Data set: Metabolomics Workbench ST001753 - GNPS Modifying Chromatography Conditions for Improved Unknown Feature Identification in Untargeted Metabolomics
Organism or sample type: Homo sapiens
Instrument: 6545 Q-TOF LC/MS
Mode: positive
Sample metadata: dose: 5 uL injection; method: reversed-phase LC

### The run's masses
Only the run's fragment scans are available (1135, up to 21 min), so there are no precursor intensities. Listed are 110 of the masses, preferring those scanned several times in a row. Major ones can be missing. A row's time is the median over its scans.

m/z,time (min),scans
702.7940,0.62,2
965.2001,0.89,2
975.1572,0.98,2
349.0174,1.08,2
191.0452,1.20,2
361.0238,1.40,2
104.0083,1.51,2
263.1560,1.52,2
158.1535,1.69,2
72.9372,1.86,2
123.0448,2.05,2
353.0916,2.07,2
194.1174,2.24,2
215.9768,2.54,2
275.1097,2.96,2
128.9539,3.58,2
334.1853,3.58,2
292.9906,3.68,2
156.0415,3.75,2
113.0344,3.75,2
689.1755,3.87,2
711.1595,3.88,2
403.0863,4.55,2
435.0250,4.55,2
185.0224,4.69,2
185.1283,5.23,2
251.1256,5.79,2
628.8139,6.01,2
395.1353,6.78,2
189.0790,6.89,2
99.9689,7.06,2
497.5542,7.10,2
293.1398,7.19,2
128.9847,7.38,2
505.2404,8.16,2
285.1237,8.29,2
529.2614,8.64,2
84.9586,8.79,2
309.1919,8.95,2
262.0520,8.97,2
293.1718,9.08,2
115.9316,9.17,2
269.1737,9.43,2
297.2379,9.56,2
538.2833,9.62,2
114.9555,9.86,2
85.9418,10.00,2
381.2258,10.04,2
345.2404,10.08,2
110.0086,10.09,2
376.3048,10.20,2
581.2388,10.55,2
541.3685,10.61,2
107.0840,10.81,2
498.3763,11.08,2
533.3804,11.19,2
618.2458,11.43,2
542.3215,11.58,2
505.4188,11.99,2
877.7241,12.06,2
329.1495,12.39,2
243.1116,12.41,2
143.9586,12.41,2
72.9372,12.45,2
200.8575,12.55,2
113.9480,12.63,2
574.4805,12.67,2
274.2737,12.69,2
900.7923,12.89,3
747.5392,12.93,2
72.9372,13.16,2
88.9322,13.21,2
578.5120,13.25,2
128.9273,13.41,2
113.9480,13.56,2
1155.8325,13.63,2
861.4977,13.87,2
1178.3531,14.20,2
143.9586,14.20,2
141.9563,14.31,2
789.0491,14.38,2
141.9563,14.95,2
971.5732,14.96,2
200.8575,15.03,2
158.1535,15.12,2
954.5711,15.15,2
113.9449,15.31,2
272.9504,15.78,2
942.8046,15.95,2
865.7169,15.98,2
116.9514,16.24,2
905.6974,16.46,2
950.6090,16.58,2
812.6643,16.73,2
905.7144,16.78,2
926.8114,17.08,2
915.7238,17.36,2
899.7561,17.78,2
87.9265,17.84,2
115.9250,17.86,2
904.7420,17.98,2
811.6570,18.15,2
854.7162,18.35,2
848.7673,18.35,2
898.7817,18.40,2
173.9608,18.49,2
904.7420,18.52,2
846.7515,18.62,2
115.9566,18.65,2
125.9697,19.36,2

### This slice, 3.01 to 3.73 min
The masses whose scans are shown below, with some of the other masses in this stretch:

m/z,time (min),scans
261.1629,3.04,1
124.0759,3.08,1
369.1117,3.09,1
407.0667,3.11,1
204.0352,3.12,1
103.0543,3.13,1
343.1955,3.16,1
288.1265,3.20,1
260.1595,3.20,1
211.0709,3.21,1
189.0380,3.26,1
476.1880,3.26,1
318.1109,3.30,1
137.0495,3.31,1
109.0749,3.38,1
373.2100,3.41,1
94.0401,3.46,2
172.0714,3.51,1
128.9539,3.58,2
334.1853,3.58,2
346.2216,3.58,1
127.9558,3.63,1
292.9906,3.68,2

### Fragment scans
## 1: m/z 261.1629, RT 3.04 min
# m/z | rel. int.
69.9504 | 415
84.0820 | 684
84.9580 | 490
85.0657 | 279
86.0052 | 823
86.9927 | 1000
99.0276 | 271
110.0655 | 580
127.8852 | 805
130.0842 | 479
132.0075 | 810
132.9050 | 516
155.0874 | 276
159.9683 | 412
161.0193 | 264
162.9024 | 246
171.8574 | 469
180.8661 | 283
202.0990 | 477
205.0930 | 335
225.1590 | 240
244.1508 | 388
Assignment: Low-mass fragments fit 85.0657 C5H9O+. No confident formula. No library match.

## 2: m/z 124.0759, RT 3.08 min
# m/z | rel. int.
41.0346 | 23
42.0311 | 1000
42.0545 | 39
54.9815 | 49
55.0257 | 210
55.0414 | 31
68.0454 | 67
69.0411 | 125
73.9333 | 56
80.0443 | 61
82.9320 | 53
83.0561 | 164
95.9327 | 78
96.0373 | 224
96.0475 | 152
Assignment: Ion formula C7H10NO+; adduct and structure open. A better scan would help confirm this. Much of the strong signal is not assigned to this ion.

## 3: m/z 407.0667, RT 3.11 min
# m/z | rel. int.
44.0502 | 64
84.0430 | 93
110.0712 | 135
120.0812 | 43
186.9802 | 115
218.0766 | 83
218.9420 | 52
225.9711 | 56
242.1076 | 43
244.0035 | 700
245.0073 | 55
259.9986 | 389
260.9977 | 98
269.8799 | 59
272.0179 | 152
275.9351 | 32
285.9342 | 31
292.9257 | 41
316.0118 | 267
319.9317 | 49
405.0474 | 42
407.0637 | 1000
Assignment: Low-mass fragments fit 120.0812 C8H10N+, 44.0502 C2H6N+. No confident formula. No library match.

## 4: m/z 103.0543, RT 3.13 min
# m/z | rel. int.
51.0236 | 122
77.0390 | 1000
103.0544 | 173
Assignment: Ion formula C8H7+; adduct and structure open.
Peak assignments:
  103.0544 = C8H7+ precursor
  77.0390 = C6H5+ (C2H2 lost)
  51.0236 = C4H3+ (C4H4 lost)

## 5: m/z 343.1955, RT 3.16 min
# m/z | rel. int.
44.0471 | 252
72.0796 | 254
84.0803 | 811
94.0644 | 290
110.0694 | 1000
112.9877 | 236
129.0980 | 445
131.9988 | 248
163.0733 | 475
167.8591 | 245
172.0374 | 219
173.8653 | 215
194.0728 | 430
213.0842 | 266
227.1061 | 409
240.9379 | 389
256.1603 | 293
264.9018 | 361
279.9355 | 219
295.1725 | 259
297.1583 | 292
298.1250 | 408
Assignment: Low-mass fragments fit 84.0803 C5H10N+, 72.0796 C4H10N+. Often a marker: 84.0803 (lysine or pipecolate immonium); isomers are possible. No confident formula. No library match.

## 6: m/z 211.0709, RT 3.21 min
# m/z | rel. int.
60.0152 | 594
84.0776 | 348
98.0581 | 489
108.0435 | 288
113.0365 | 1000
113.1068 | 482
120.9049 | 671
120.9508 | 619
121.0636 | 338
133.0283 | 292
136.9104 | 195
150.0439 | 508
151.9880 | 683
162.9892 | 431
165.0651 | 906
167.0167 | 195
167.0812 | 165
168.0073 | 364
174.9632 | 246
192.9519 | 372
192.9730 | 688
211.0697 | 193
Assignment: Mass differences fit CO2 to 167.0812, CH2O2 to 165.0651. No confident formula. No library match.

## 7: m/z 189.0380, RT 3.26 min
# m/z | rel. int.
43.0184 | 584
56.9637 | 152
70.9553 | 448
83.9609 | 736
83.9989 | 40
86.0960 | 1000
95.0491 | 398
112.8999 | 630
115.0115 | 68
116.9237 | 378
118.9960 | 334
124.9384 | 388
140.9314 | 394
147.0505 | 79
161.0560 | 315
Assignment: Ion formula C6H6N4NaO2+; adduct and structure open. This ion alone may not settle the call. Much of the strong signal is not assigned to this ion.

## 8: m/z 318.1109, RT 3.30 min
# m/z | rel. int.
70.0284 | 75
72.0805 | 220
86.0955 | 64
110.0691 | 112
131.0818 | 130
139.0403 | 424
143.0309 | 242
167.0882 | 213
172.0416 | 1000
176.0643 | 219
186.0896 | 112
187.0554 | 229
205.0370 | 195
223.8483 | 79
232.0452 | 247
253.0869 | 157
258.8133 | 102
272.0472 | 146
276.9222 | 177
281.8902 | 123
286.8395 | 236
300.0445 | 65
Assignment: Low-mass fragments fit 86.0955 C5H12N+, 72.0805 C4H10N+, 70.0284 C3H4NO+. No confident formula. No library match.

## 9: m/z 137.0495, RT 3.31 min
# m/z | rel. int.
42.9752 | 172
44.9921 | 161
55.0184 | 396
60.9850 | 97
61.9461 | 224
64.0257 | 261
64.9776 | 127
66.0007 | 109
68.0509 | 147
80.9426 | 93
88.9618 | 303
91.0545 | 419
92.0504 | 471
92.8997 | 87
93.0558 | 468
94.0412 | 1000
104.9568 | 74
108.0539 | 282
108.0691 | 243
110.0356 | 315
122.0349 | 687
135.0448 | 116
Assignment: Low-mass fragments fit 92.0504 C6H6N+. No confident formula. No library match.

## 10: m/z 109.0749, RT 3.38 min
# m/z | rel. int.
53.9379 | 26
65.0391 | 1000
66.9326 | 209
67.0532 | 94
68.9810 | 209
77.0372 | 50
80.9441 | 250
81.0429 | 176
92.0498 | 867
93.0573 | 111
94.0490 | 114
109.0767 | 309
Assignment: Mass differences fit C2H4 to 81.0429. Low-mass fragments fit 92.0498 C6H6N+, 65.0391 C5H5+. No confident formula. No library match.

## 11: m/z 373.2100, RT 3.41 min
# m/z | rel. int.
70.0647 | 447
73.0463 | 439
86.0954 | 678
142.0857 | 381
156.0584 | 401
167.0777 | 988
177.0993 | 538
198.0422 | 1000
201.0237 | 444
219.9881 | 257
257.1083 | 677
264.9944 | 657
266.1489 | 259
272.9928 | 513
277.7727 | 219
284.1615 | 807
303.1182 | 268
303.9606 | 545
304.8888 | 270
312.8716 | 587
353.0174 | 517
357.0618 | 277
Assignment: Low-mass fragments fit 86.0954 C5H12N+, 70.0647 C4H8N+. Often a marker: 86.0954 (leucine or isoleucine immonium), 70.0647 (proline immonium); isomers are possible. No confident formula. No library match.

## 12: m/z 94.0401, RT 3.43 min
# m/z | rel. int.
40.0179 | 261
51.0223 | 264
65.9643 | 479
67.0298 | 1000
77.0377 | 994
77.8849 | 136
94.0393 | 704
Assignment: Ion C4H4N3+, likely [M+H]+ of C4H3N3; structure open.

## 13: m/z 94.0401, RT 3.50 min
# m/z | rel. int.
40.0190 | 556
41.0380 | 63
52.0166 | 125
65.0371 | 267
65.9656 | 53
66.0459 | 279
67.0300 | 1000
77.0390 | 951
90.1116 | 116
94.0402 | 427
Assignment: Tentative composition C4H4N3+. This spectrum alone may not be enough to confirm it.

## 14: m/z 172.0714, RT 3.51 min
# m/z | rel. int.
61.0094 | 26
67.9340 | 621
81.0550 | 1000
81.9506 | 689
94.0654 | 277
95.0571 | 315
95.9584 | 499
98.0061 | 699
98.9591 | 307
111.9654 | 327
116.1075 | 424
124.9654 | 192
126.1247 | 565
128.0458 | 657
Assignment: Tentative composition C6H10N3O3+. Much of the strong signal is not assigned to this ion.

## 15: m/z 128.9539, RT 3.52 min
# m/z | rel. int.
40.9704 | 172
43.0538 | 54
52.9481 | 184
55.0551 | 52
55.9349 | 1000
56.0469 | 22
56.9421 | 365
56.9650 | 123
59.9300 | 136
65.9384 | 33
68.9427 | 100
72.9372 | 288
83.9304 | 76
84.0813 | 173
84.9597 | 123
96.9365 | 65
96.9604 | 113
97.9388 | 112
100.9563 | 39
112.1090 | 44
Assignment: Reads as inorganic or metal-containing ion.

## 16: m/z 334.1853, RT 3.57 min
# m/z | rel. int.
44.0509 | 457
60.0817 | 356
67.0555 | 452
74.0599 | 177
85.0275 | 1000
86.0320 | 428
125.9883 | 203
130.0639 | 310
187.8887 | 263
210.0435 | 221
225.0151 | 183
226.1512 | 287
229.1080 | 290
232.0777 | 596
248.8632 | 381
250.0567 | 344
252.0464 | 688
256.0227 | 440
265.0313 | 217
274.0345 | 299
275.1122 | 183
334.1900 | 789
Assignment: Mass differences fit C3H9N to 275.1122. Low-mass fragments fit 74.0599 C3H8NO+, 60.0817 C3H10N+. No confident formula. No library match.

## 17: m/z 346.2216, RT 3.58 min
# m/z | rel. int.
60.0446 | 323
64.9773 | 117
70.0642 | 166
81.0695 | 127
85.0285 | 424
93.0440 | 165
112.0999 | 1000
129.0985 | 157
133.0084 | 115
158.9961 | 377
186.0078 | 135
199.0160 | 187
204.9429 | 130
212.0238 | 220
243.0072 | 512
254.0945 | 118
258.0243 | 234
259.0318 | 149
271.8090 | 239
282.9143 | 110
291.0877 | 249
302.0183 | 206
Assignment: Low-mass fragments fit 85.0285 C4H5O2+, 81.0695 C6H9+, 70.0642 C4H8N+, 60.0446 C2H6NO+. Often a marker: 70.0642 (proline immonium); isomers are possible. No confident formula. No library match.

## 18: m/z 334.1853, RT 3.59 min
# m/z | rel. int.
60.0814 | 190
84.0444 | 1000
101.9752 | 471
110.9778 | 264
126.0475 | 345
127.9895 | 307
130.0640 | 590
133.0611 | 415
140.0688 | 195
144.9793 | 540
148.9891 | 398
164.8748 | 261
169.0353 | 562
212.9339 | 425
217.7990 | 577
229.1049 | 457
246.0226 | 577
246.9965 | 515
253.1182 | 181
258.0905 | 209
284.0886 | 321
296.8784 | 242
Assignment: Low-mass fragments fit 84.0444 C4H6NO+, 60.0814 C3H10N+. Often a marker: 84.0444 (glutamate or glutamine fragment); isomers are possible. No confident formula. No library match.

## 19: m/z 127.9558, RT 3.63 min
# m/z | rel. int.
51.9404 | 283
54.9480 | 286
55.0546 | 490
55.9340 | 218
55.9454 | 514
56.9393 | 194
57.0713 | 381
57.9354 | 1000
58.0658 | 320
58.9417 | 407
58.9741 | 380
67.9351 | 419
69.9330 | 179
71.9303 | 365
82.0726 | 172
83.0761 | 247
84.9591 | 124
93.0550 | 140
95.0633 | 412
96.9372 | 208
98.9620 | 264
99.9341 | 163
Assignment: Mass differences fit C2H4O2 to 67.9351. No confident formula. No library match.

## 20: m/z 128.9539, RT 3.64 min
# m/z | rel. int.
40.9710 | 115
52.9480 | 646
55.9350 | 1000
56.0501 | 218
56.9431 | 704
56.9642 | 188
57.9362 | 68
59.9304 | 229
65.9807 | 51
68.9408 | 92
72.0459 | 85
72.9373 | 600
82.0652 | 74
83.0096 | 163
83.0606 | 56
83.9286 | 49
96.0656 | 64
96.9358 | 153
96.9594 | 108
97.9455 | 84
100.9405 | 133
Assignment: Reads as inorganic or metal-containing ion.

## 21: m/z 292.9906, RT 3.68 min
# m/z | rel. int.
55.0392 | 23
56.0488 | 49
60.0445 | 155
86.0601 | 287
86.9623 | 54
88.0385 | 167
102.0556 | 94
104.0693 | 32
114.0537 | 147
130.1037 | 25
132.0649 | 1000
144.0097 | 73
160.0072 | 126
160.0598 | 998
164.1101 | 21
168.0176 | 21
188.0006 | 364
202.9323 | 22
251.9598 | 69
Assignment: Low-mass fragments fit 88.0385 C3H6NO2+, 86.0601 C4H8NO+, 60.0445 C2H6NO+. No confident formula. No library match.

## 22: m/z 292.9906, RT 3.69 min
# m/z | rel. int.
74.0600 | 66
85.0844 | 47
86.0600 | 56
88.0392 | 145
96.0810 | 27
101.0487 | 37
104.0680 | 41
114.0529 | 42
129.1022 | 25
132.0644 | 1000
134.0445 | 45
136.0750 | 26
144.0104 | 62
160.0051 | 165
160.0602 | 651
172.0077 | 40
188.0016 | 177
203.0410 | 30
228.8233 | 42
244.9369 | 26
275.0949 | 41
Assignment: Low-mass fragments fit 88.0392 C3H6NO2+, 86.0600 C4H8NO+, 74.0600 C3H8NO+. No confident formula. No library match.

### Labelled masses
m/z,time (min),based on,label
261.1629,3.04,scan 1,unlabelled
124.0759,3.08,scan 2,probably C7H10NO+ (the spectrum may be mixed)
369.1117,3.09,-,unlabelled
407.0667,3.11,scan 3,unlabelled
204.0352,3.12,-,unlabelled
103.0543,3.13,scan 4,C8H7+
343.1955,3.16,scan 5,unlabelled
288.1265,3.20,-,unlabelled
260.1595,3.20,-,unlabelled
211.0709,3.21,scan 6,unlabelled
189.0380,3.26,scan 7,probably C6H6N4NaO2+ (the spectrum may be mixed)
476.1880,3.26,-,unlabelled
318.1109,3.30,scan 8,unlabelled
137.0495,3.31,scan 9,unlabelled
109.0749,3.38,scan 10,unlabelled
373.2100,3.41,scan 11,unlabelled
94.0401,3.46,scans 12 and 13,probably C4H3N3 [M+H]+
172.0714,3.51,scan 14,tentatively C6H10N3O3+ (the spectrum may be mixed)
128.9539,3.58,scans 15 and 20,probably an inorganic or metal-containing ion
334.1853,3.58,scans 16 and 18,unlabelled
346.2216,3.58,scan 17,unlabelled
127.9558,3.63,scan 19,unlabelled
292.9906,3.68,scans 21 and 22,unlabelled